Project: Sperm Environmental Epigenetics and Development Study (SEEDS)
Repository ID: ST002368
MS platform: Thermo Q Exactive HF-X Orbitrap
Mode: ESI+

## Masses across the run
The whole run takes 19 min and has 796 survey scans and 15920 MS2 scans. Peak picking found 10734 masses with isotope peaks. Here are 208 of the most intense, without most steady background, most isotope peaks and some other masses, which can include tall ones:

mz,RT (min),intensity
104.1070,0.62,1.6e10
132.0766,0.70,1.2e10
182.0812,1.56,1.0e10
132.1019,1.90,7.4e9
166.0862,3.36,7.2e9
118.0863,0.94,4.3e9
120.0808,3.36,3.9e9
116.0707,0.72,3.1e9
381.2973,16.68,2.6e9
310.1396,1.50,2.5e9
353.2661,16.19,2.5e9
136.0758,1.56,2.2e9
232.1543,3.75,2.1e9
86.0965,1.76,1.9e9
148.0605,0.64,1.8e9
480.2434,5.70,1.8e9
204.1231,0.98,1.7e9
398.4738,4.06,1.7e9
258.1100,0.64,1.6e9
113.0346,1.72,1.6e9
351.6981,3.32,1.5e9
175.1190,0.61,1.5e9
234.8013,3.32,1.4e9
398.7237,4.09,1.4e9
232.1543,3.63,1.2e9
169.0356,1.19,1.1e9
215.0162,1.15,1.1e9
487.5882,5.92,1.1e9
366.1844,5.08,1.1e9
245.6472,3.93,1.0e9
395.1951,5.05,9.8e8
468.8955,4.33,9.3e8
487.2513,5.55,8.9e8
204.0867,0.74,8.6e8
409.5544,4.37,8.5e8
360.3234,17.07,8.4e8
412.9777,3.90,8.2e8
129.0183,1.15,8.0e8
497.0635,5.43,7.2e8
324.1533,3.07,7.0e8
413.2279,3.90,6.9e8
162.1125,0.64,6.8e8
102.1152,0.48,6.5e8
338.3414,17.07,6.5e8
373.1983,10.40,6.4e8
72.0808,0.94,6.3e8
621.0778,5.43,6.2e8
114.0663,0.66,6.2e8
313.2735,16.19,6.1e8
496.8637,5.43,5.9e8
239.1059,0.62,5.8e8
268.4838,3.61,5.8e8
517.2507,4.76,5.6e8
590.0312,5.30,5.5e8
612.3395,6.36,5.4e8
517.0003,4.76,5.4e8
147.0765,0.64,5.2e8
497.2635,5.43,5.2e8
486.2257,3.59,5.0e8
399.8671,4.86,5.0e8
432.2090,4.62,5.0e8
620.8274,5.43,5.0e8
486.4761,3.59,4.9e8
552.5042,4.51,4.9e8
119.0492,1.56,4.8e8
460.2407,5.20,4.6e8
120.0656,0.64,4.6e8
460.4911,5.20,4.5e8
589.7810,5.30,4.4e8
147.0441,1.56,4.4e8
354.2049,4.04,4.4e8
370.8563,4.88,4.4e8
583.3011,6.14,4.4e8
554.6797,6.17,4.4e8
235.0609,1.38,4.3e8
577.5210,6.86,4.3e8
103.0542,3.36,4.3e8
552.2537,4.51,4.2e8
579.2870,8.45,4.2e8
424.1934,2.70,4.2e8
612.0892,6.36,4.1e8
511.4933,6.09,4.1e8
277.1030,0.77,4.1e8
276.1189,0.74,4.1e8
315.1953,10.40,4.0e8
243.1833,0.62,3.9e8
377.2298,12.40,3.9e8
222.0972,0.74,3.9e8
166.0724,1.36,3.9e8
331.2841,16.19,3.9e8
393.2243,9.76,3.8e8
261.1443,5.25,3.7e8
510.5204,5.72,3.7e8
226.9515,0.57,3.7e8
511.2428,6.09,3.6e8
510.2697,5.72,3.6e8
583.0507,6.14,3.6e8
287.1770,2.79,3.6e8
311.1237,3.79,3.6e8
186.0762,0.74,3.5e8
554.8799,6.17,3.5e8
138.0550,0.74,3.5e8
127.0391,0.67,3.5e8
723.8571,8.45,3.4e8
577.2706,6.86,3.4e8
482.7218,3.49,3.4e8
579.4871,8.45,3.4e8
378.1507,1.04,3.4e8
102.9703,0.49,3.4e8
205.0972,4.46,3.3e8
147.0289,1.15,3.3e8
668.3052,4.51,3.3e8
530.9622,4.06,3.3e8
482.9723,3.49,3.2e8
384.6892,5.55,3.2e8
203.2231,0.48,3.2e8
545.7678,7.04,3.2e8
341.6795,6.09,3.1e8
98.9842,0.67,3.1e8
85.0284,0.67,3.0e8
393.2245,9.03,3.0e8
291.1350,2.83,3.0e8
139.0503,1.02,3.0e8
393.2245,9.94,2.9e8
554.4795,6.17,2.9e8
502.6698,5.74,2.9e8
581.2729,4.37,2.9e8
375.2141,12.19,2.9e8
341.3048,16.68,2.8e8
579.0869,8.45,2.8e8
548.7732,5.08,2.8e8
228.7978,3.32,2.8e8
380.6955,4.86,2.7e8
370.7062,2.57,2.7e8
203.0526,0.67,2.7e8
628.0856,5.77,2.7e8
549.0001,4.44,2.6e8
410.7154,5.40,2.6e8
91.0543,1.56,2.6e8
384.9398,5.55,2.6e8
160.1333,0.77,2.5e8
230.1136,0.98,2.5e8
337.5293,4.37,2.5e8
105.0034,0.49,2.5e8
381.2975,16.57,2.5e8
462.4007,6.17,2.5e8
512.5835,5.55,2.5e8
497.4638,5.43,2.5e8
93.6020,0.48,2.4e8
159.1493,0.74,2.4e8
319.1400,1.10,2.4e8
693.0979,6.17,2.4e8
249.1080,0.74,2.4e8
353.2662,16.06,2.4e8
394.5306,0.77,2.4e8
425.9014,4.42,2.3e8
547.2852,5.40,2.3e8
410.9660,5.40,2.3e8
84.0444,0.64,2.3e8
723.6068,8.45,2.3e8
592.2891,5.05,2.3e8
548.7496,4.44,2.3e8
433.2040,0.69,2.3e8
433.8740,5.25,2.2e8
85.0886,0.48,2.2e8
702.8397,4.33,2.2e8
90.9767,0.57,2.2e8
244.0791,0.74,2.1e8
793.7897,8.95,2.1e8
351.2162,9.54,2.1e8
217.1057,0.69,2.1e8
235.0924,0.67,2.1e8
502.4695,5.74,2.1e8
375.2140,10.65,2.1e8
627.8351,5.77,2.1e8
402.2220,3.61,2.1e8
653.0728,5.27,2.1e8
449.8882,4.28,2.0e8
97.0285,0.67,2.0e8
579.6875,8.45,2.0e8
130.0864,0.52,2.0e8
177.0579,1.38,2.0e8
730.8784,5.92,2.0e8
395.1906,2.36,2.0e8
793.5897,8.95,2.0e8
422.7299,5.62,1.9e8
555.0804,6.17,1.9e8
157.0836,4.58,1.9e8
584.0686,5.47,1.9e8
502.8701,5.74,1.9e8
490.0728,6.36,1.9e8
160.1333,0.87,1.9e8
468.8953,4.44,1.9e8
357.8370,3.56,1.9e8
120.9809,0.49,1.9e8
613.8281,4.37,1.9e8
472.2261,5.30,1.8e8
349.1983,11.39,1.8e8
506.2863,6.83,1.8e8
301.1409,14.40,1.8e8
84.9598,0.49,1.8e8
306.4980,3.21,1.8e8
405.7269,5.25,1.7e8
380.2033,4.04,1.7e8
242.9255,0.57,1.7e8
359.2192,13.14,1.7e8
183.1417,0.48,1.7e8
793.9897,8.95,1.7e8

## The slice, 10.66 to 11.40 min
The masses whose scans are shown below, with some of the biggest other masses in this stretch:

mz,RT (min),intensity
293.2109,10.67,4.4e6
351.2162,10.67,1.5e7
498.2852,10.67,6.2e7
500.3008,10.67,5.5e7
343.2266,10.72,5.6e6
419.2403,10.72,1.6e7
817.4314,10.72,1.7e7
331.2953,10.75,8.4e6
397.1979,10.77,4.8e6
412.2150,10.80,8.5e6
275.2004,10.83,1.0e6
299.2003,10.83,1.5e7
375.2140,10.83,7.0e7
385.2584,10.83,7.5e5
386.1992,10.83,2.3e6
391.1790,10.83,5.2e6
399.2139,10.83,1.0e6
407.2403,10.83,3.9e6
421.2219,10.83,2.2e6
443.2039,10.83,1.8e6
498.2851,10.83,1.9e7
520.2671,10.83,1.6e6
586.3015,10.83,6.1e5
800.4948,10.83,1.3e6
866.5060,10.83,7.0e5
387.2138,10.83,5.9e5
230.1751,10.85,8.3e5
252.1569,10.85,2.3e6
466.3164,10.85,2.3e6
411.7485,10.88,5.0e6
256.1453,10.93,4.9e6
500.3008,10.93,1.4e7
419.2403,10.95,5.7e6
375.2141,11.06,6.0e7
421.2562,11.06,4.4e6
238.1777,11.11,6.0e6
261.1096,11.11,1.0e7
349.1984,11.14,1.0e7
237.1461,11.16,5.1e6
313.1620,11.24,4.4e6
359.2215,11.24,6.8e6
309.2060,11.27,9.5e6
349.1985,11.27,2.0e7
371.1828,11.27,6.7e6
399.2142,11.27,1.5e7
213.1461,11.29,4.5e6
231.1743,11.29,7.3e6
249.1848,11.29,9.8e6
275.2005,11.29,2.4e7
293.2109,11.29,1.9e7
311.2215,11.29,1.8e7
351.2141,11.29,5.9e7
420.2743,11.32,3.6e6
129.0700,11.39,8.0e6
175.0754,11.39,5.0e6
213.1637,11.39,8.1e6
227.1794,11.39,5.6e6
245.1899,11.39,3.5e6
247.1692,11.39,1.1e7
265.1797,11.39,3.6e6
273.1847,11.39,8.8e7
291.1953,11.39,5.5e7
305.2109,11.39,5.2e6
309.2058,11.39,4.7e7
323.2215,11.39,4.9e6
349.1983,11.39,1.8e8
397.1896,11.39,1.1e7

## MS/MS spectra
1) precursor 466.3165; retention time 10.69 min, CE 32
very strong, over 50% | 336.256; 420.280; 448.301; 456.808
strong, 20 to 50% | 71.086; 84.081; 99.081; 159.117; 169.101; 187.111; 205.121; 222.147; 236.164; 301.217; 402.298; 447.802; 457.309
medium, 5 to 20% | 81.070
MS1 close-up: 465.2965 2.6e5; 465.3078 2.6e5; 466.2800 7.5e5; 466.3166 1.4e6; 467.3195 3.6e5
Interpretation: Best ion formula, uncertain: C26H44NO6+.
Assigned peaks: m/z 301.217 C20H29O2+; m/z 236.164 C14H22NO2+; m/z 187.111 C13H15O+; m/z 169.101 C13H13+; m/z 159.117 C12H15+; m/z 99.081 C6H11O+; m/z 84.081 C5H10N+; m/z 81.070 C6H9+; m/z 71.086 C5H11+

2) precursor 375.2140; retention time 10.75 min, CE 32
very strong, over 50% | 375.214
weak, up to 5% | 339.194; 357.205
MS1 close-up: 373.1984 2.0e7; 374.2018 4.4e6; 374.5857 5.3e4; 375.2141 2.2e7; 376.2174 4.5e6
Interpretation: The ion is C20H32NaO5+.
Assigned peaks: m/z 375.214 C20H32NaO5+ (precursor); m/z 357.205 C20H30NaO4+ loss of H2O
Possible structures for C20H32O5 [M+Na]+ (probability): PGI2, CCCCCC(O)C=CC1C(O)CC2OC(=CCCCC(=O)O)CC21 8%; Prostaglandin E2, CCCCCC(O)C=CC1C(O)CC(=O)C1CC=CCCCC(=O)O 8%; none of these 84%

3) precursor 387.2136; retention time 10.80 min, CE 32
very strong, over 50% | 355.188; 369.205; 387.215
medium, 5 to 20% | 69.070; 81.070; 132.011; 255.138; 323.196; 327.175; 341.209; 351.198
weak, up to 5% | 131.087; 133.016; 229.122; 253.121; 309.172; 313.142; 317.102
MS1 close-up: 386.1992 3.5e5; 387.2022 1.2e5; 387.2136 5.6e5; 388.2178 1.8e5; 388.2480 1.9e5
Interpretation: Best ion formula, uncertain: C21H32NaO5+. Another ion of the same compound would help confirm this.
Assigned peaks: m/z 387.215 C21H32NaO5+ (precursor); m/z 369.205 C21H30NaO4+ loss of H2O; m/z 355.188 C20H28NaO4+ loss of CH4O; m/z 341.209 C20H30NaO3+ loss of CH2O2; m/z 81.070 C6H9+; m/z 69.070 C5H9+

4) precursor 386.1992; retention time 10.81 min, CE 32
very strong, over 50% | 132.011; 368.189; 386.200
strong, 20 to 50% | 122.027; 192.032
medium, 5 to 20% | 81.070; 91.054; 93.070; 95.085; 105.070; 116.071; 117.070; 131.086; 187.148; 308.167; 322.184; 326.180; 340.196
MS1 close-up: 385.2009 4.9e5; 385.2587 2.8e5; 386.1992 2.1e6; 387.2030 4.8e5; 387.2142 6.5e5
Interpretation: Best ion formula, uncertain: C19H32NO5S+.
Assigned peaks: m/z 386.200 C19H32NO5S+ (precursor); m/z 368.189 C19H30NO4S+ loss of H2O; m/z 340.196 C18H30NO3S+ loss of CH2O2; m/z 322.184 C18H28NO2S+ loss of CH2O2 + H2O; m/z 308.167 C17H26NO2S+ loss of C2H6O3; m/z 192.032 C6H10NO4S+; m/z 187.148 C14H19+; m/z 132.011 C4H6NO2S+; m/z 131.086 C10H11+; m/z 122.027 C3H8NO2S+; m/z 117.070 C9H9+; m/z 116.071 C5H10NO2+; m/z 105.070 C8H9+; m/z 95.085 C7H11+; m/z 93.070 C7H9+; m/z 91.054 C7H7+; m/z 81.070 C6H9+

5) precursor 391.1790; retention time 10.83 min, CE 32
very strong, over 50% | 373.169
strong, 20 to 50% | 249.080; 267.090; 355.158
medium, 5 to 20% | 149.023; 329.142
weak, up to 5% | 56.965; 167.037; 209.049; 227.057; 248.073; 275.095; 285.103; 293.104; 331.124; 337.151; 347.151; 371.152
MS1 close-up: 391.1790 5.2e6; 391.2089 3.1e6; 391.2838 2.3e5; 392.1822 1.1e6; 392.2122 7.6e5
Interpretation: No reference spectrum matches. No confident formula. Neutral losses: H2O to 373.169, 2 H2O to 355.158.

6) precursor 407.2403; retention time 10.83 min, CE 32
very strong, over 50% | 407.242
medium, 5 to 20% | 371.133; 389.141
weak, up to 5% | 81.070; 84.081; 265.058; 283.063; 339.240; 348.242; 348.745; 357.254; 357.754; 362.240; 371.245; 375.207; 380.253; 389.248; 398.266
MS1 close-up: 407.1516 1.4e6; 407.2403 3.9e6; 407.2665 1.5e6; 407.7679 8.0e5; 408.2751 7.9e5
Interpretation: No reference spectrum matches. No confident formula. By mass alone: 84.081 C5H10N+, 81.070 C6H9+. Often a marker: 84.081 (lysine or pipecolate immonium); isomers are possible. The spectrum may be mixed.

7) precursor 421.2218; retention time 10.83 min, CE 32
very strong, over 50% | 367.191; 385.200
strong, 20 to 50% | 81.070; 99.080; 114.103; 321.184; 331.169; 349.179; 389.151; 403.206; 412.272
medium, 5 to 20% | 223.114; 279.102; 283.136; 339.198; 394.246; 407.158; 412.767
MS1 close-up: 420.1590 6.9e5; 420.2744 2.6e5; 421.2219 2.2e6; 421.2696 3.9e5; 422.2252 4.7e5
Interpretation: Best ion formula, uncertain: C23H33O7+. Likely class: Steroids and steroid derivatives.
Assigned peaks: m/z 385.200 C23H29O5+ loss of 2 H2O; m/z 367.191 C23H27O4+ loss of 3 H2O; m/z 349.179 C23H25O3+; m/z 331.169 C23H23O2+; m/z 321.184 C22H25O2+; m/z 99.080 C6H11O+; m/z 81.070 C6H9+
Possible structures for C23H32O7 [M+H]+ (probability): Strophadogenin, CC12CCC3C(CCC4(O)CC(O)CCC34C=O)C1(O)CC(O)C2C1=CC(=O)OC1 14%; CC12CCC(O)CC1(O)CCC1C2C(O)CC2(C=O)C(C3=CC(=O)OC3)CCC12O 7%; Nigrescigenin, CC12CC(O)C3C(CCC4(O)CC(O)CCC34C=O)C1(O)CCC2C1=CC(=O)OC1 7%; CC12C(O)CC3C(CCC4(O)CC(O)CCC34C=O)C1(O)CCC2C1=CC(=O)OC1 6%; none of these 66%

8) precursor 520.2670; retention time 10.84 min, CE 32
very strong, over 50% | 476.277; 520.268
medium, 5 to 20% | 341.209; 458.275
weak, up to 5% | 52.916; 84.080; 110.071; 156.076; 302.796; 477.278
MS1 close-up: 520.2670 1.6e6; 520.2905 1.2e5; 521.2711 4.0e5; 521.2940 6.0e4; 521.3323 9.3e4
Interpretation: Likely formula C29H39NO6 ([M+Na]+, ion C29H39NNaO6+). This scan alone may not settle the call.
Assigned peaks: m/z 520.268 C29H39NNaO6+ (precursor); m/z 476.277 C28H39NNaO4+ loss of CO2; m/z 341.209 C20H30NaO3+

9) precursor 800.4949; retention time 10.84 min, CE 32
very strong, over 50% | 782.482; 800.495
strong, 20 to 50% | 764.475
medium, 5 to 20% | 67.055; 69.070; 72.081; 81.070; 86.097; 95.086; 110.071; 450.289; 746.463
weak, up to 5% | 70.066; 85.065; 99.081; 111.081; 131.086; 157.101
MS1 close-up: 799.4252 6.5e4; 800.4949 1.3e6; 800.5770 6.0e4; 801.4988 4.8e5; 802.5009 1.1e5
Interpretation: Best ion formula, uncertain: C45H70NO11+.
Assigned peaks: m/z 800.495 C45H70NO11+ (precursor); m/z 782.482 C45H68NO10+ loss of H2O; m/z 764.475 C45H66NO9+ loss of 2 H2O; m/z 746.463 C45H64NO8+ loss of 3 H2O; m/z 157.101 C12H13+; m/z 131.086 C10H11+; m/z 111.081 C7H11O+; m/z 99.081 C6H11O+; m/z 95.086 C7H11+; m/z 86.097 C5H12N+; m/z 85.065 C5H9O+; m/z 81.070 C6H9+; m/z 72.081 C4H10N+; m/z 70.066 C4H8N+; m/z 69.070 C5H9+; m/z 67.055 C5H7+
Possible structures for C45H69NO11 [M+H]+ (probability): pinnatoxin F, C=C1CCCC2=NCC(C)C(C)CC23CCC(C(O)CCC(=O)O)=CC3C2OC3(CC(C)C(O)C2O3)CC2OC3(CCC4(OC(CCC4(C)O)C1)O3)CC(C)C2O 19%; none of these 81%

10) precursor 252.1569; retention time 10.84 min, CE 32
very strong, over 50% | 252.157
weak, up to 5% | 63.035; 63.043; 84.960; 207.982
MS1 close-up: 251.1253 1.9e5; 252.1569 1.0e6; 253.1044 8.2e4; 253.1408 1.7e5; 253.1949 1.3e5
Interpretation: The ion is C12H23NNaO3+. Another ion of the same compound would help confirm this.

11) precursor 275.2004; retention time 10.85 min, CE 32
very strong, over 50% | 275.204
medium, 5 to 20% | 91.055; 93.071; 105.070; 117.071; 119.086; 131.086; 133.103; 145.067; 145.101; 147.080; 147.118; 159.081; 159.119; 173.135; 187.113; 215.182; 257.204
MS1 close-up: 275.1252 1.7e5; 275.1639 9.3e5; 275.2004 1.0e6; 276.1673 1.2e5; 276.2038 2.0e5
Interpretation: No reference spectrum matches. Ranked ion formulas (unconfirmed): C18H27O2+, score 0.66. If C18H27O2+: assigned ions: 187.113 C13H15O+, 159.081 C11H11O+, 147.080 C10H11O+, 145.101 C11H13+, 131.086 C10H11+, 119.086 C9H11+, 105.070 C8H9+, 93.071 C7H9+, 91.055 C7H7+. The spectrum may be mixed.

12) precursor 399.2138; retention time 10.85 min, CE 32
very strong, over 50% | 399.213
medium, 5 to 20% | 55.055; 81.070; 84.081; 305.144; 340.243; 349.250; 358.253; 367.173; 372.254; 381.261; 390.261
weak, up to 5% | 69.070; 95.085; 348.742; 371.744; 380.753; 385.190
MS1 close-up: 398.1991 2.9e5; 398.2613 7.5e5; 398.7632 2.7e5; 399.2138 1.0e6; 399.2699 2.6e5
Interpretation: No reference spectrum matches. No confident formula. By mass alone: 95.085 C7H11+, 84.081 C5H10N+, 81.070 C6H9+, 69.070 C5H9+, 55.055 C4H7+. Often a marker: 84.081 (lysine or pipecolate immonium); isomers are possible.

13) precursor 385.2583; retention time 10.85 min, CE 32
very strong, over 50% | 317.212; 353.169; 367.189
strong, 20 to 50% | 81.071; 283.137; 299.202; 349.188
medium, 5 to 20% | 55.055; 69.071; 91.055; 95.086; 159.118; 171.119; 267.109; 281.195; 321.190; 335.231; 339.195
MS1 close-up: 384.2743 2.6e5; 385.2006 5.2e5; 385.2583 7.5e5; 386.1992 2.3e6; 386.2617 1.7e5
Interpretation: Best ion formula, uncertain: C21H37O6+. The spectrum may be mixed.

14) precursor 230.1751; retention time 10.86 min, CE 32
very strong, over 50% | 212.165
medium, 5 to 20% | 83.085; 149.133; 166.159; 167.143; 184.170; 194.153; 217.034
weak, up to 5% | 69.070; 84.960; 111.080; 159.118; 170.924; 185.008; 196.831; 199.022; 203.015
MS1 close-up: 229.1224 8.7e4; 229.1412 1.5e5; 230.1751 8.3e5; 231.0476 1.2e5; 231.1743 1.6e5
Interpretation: Likely formula C12H23NO3 ([M+H]+, ion C12H24NO3+). Likely class: Fatty Acyls.
Assigned peaks: m/z 212.165 C12H22NO2+ loss of H2O; m/z 194.153 C12H20NO+ loss of 2 H2O; m/z 184.170 C11H22NO+ loss of CH2O2; m/z 167.143 C11H19O+ loss of CH5NO2; m/z 166.159 C11H20N+ loss of CH2O2 + H2O; m/z 149.133 C11H17+; m/z 83.085 C6H11+
Possible structures for C12H23NO3 [M+H]+ (probability): 12-amino-12-oxododecanoic acid, NC(=O)CCCCCCCCCCC(=O)O (in silico) 21%; none of these 79%

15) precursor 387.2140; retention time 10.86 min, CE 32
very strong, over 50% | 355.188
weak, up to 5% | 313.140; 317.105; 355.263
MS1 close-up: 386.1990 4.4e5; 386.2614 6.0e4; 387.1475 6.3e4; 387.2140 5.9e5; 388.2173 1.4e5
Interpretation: The ion is C21H32NaO5+. Another ion of the same compound would help confirm this.
Assigned peaks: m/z 355.188 C20H28NaO4+ loss of CH4O

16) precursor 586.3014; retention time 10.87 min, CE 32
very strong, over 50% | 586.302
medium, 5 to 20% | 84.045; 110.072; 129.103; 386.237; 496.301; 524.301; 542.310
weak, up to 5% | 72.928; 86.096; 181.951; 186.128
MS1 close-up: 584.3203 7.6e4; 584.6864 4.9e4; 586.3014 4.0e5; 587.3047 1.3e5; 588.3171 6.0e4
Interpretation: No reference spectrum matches. No confident formula. By mass alone: 110.072 C5H8N3+, 84.045 C4H6NO+. Often a marker: 110.072 (histidine immonium), 84.045 (glutamate or glutamine fragment); isomers are possible.

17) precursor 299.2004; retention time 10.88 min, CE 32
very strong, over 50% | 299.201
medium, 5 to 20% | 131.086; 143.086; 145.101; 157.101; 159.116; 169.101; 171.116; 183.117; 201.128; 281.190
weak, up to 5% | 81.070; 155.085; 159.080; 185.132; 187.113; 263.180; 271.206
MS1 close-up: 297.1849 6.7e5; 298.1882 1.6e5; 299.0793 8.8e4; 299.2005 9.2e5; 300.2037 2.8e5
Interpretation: The ion is C20H27O2+.
Assigned peaks: m/z 299.201 C20H27O2+ (precursor); m/z 281.190 C20H25O+ loss of H2O; m/z 271.206 C19H27O+ loss of CO; m/z 263.180 C20H23+ loss of 2 H2O; m/z 201.128 C14H17O+ loss of C6H10O; m/z 185.132 C14H17+; m/z 183.117 C14H15+; m/z 171.116 C13H15+; m/z 169.101 C13H13+; m/z 159.116 C12H15+; m/z 159.080 C11H11O+; m/z 157.101 C12H13+; m/z 155.085 C12H11+; m/z 145.101 C11H13+; m/z 143.086 C11H11+; m/z 131.086 C10H11+; m/z 81.070 C6H9+
Possible structures for C20H30O4 [M+H-2H2O]+ (probability): Prostaglandin J2, CCCCCC(O)C=CC1C(=O)C=CC1CC=CCCCC(=O)O 12%; none of these 88%

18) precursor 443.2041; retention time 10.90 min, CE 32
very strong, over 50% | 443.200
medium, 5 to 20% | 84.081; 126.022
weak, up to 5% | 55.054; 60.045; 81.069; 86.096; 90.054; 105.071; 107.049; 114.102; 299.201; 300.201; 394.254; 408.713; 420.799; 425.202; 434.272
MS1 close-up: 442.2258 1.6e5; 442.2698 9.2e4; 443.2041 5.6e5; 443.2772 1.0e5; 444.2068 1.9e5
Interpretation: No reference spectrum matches. No confident formula. By mass alone: 114.102 C5H12N3+, 107.049 C7H7O+, 86.096 C5H12N+, 84.081 C5H10N+, 81.069 C6H9+, 60.045 C2H6NO+, 55.054 C4H7+. Often a marker: 86.096 (leucine or isoleucine immonium), 84.081 (lysine or pipecolate immonium); isomers are possible.

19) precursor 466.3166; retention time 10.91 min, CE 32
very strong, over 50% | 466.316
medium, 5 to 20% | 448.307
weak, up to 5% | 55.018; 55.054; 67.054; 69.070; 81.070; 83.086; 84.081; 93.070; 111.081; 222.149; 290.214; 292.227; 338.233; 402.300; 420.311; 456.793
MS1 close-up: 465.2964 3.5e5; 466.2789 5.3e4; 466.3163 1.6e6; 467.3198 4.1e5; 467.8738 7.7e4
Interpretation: The ion is C26H44NO6+.
Assigned peaks: m/z 466.316 C26H44NO6+ (precursor); m/z 448.307 C26H42NO5+ loss of H2O; m/z 420.311 C25H42NO4+ loss of CH2O2; m/z 402.300 C25H40NO3+ loss of CH2O2 + H2O; m/z 338.233 C19H32NO4+; m/z 292.227 C18H30NO2+; m/z 222.149 C13H20NO2+; m/z 111.081 C7H11O+; m/z 93.070 C7H9+; m/z 84.081 C5H10N+; m/z 83.086 C6H11+; m/z 81.070 C6H9+; m/z 69.070 C5H9+; m/z 67.054 C5H7+; m/z 55.054 C4H7+; m/z 55.018 C3H3O+

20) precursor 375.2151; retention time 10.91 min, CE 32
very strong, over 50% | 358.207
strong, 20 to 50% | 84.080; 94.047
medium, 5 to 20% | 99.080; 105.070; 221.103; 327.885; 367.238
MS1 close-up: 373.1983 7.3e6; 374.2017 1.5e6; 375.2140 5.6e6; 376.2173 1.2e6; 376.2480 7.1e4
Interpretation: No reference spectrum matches. No confident formula. By mass alone: 105.070 C8H9+, 99.080 C6H11O+, 84.080 C5H10N+. Often a marker: 84.080 (lysine or pipecolate immonium); isomers are possible.

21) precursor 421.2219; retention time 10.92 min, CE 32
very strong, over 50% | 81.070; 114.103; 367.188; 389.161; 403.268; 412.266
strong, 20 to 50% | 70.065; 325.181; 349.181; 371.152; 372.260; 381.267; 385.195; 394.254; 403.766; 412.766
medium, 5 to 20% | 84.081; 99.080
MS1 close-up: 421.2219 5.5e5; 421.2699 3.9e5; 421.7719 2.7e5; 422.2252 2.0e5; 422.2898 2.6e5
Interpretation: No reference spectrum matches. No confident formula. By mass alone: 114.103 C5H12N3+, 99.080 C6H11O+, 84.081 C5H10N+, 81.070 C6H9+, 70.065 C4H8N+. Often a marker: 84.081 (lysine or pipecolate immonium), 70.065 (proline immonium); isomers are possible. The spectrum may be mixed.

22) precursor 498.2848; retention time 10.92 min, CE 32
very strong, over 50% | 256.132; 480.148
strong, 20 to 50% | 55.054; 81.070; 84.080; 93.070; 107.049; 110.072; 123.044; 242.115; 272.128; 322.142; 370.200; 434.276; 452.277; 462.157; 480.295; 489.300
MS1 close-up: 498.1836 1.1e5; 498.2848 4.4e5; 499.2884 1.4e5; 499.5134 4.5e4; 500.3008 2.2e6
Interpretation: Appears at about the same time as scan 8, and together they fit one molecule, C29H39NO6, as [M+Na]+ there and [M+H]+ here. From this scan alone: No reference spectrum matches. No confident formula. By mass alone: 123.044 C7H7O2+, 110.072 C5H8N3+, 107.049 C7H7O+, 93.070 C7H9+, 84.080 C5H10N+, 81.070 C6H9+, 55.054 C4H7+. Often a marker: 110.072 (histidine immonium), 84.080 (lysine or pipecolate immonium); isomers are possible.

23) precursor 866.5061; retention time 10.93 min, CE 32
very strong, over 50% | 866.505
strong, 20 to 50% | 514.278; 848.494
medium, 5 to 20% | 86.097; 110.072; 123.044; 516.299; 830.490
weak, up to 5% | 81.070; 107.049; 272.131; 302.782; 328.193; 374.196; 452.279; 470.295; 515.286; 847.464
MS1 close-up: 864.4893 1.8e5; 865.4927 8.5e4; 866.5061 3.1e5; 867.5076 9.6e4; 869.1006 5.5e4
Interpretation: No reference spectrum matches. No confident formula. Neutral losses: H2O to 848.494. By mass alone: 123.044 C7H7O2+, 110.072 C5H8N3+, 107.049 C7H7O+, 86.097 C5H12N+, 81.070 C6H9+. Often a marker: 110.072 (histidine immonium), 86.097 (leucine or isoleucine immonium); isomers are possible.

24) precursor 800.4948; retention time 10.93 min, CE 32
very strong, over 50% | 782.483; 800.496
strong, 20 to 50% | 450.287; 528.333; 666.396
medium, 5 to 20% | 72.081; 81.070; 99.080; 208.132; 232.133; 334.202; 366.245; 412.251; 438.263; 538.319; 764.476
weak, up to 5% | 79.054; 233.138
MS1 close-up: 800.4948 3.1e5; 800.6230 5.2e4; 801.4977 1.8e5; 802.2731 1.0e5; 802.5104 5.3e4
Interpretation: Best ion formula, uncertain: C45H70NO11+.
Assigned peaks: m/z 800.496 C45H70NO11+ (precursor); m/z 782.483 C45H68NO10+ loss of H2O; m/z 764.476 C45H66NO9+ loss of 2 H2O; m/z 666.396 C36H58O11+•; m/z 538.319 C32H44NO6+; m/z 528.333 C31H46NO6+; m/z 450.287 C25H40NO6+; m/z 334.202 C19H28NO4+; m/z 233.138 C11H21O5+; m/z 232.133 C14H18NO2+; m/z 99.080 C6H11O+; m/z 81.070 C6H9+; m/z 79.054 C6H7+; m/z 72.081 C4H10N+

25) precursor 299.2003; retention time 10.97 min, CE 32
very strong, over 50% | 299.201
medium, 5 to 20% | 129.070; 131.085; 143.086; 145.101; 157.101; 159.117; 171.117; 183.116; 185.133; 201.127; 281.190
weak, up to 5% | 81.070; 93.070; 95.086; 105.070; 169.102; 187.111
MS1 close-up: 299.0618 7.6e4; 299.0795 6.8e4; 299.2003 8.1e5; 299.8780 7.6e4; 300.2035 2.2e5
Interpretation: The ion is C20H27O2+.
Assigned peaks: m/z 299.201 C20H27O2+ (precursor); m/z 281.190 C20H25O+ loss of H2O; m/z 201.127 C14H17O+ loss of C6H10O; m/z 187.111 C13H15O+; m/z 185.133 C14H17+; m/z 183.116 C14H15+; m/z 171.117 C13H15+; m/z 169.102 C13H13+; m/z 159.117 C12H15+; m/z 157.101 C12H13+; m/z 145.101 C11H13+; m/z 143.086 C11H11+; m/z 131.085 C10H11+; m/z 129.070 C10H9+; m/z 105.070 C8H9+; m/z 95.086 C7H11+; m/z 93.070 C7H9+; m/z 81.070 C6H9+

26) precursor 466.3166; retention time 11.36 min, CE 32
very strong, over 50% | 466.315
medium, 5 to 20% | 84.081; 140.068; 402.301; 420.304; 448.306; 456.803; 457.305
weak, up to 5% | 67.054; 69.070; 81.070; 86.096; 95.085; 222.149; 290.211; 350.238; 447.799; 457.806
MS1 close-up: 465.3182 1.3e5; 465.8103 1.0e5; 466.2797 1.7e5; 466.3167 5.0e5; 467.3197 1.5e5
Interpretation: Best ion formula, uncertain: C26H44NO6+.
Assigned peaks: m/z 466.315 C26H44NO6+ (precursor); m/z 448.306 C26H42NO5+ loss of H2O; m/z 402.301 C25H40NO3+ loss of CH2O2 + H2O; m/z 290.211 C18H28NO2+; m/z 222.149 C13H20NO2+; m/z 95.085 C7H11+; m/z 86.096 C5H12N+; m/z 84.081 C5H10N+; m/z 81.070 C6H9+; m/z 69.070 C5H9+; m/z 67.054 C5H7+

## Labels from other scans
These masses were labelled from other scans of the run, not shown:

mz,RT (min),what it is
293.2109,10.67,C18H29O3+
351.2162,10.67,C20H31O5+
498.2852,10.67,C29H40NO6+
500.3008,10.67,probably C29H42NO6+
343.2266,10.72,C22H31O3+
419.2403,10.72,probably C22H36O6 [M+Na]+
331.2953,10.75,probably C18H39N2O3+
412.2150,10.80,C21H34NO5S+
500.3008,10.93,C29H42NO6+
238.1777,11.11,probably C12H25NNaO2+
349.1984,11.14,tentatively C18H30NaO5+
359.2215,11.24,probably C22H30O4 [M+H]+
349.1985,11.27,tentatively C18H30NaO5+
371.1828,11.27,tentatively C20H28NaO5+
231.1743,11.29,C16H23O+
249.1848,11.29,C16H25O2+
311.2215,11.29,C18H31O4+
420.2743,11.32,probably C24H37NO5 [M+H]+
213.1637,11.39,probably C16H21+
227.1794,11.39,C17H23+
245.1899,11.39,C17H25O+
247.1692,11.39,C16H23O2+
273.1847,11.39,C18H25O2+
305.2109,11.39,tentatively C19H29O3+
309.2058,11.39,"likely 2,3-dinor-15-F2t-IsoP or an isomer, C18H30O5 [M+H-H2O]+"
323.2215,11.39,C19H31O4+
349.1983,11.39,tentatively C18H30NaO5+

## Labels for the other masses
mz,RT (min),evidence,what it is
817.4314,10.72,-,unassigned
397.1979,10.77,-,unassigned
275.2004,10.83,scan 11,unassigned
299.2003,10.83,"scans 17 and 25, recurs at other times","C20H27O2+ (perhaps background, or a peak's tail)"
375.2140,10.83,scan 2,C20H32NaO5+
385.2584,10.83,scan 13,tentatively C21H37O6+ (the spectrum may be mixed)
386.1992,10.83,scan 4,tentatively C19H32NO5S+
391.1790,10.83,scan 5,unassigned
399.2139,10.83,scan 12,unassigned
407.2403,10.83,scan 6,unassigned
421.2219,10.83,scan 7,tentatively C23H33O7+
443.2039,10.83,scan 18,unassigned
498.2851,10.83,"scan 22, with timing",probably [M+H]+ of the molecule that gives 520.2671 (C29H39NO6)
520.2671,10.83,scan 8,probably C29H39NO6 [M+Na]+
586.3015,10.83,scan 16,unassigned
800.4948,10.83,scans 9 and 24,tentatively C45H70NO11+
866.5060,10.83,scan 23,unassigned
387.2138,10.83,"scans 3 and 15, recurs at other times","tentatively C21H32NaO5+ (perhaps background, or a peak's tail)"
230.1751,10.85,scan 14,probably C12H23NO3 [M+H]+
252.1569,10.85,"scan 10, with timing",probably [M+Na]+ of the molecule that gives 230.1751 (C12H23NO3)
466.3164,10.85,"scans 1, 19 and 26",tentatively C26H44NO6+
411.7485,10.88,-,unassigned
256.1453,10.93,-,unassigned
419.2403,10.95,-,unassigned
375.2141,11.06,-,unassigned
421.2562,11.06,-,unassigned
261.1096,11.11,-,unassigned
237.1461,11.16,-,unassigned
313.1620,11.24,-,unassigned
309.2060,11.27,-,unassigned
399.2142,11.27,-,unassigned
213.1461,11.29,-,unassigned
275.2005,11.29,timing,probably [M+H-2H2O]+ of the molecule that gives 311.2215 (C18H30O4)
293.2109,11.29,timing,probably [M+H-H2O]+ of the molecule that gives 311.2215 (C18H30O4)
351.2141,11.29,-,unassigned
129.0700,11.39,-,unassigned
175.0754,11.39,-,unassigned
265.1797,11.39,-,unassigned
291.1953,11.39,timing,"probably [M+H-2H2O]+ of the molecule that gives 309.2058 (likely 2,3-dinor-15-F2t-IsoP or an isomer)"
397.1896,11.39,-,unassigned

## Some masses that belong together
- At 10.83 min, 2 masses probably come from one molecule, C29H39NO6: 520.2671 [M+Na]+ and 498.2851 [M+H]+.
- At 10.85 min, 2 masses probably come from one molecule, C12H23NO3: 230.1751 [M+H]+ and 252.1569 [M+Na]+.
- At 11.29 min, 3 masses probably come from one molecule, C18H30O4: 311.2215 [M+H]+, 293.2109 [M+H-H2O]+ and 275.2005 [M+H-2H2O]+.
- At 11.39 min, 2 masses probably come from one molecule, likely 2,3-dinor-15-F2t-IsoP or an isomer (C18H30O5): 309.2058 [M+H-H2O]+ and 291.1953 [M+H-2H2O]+.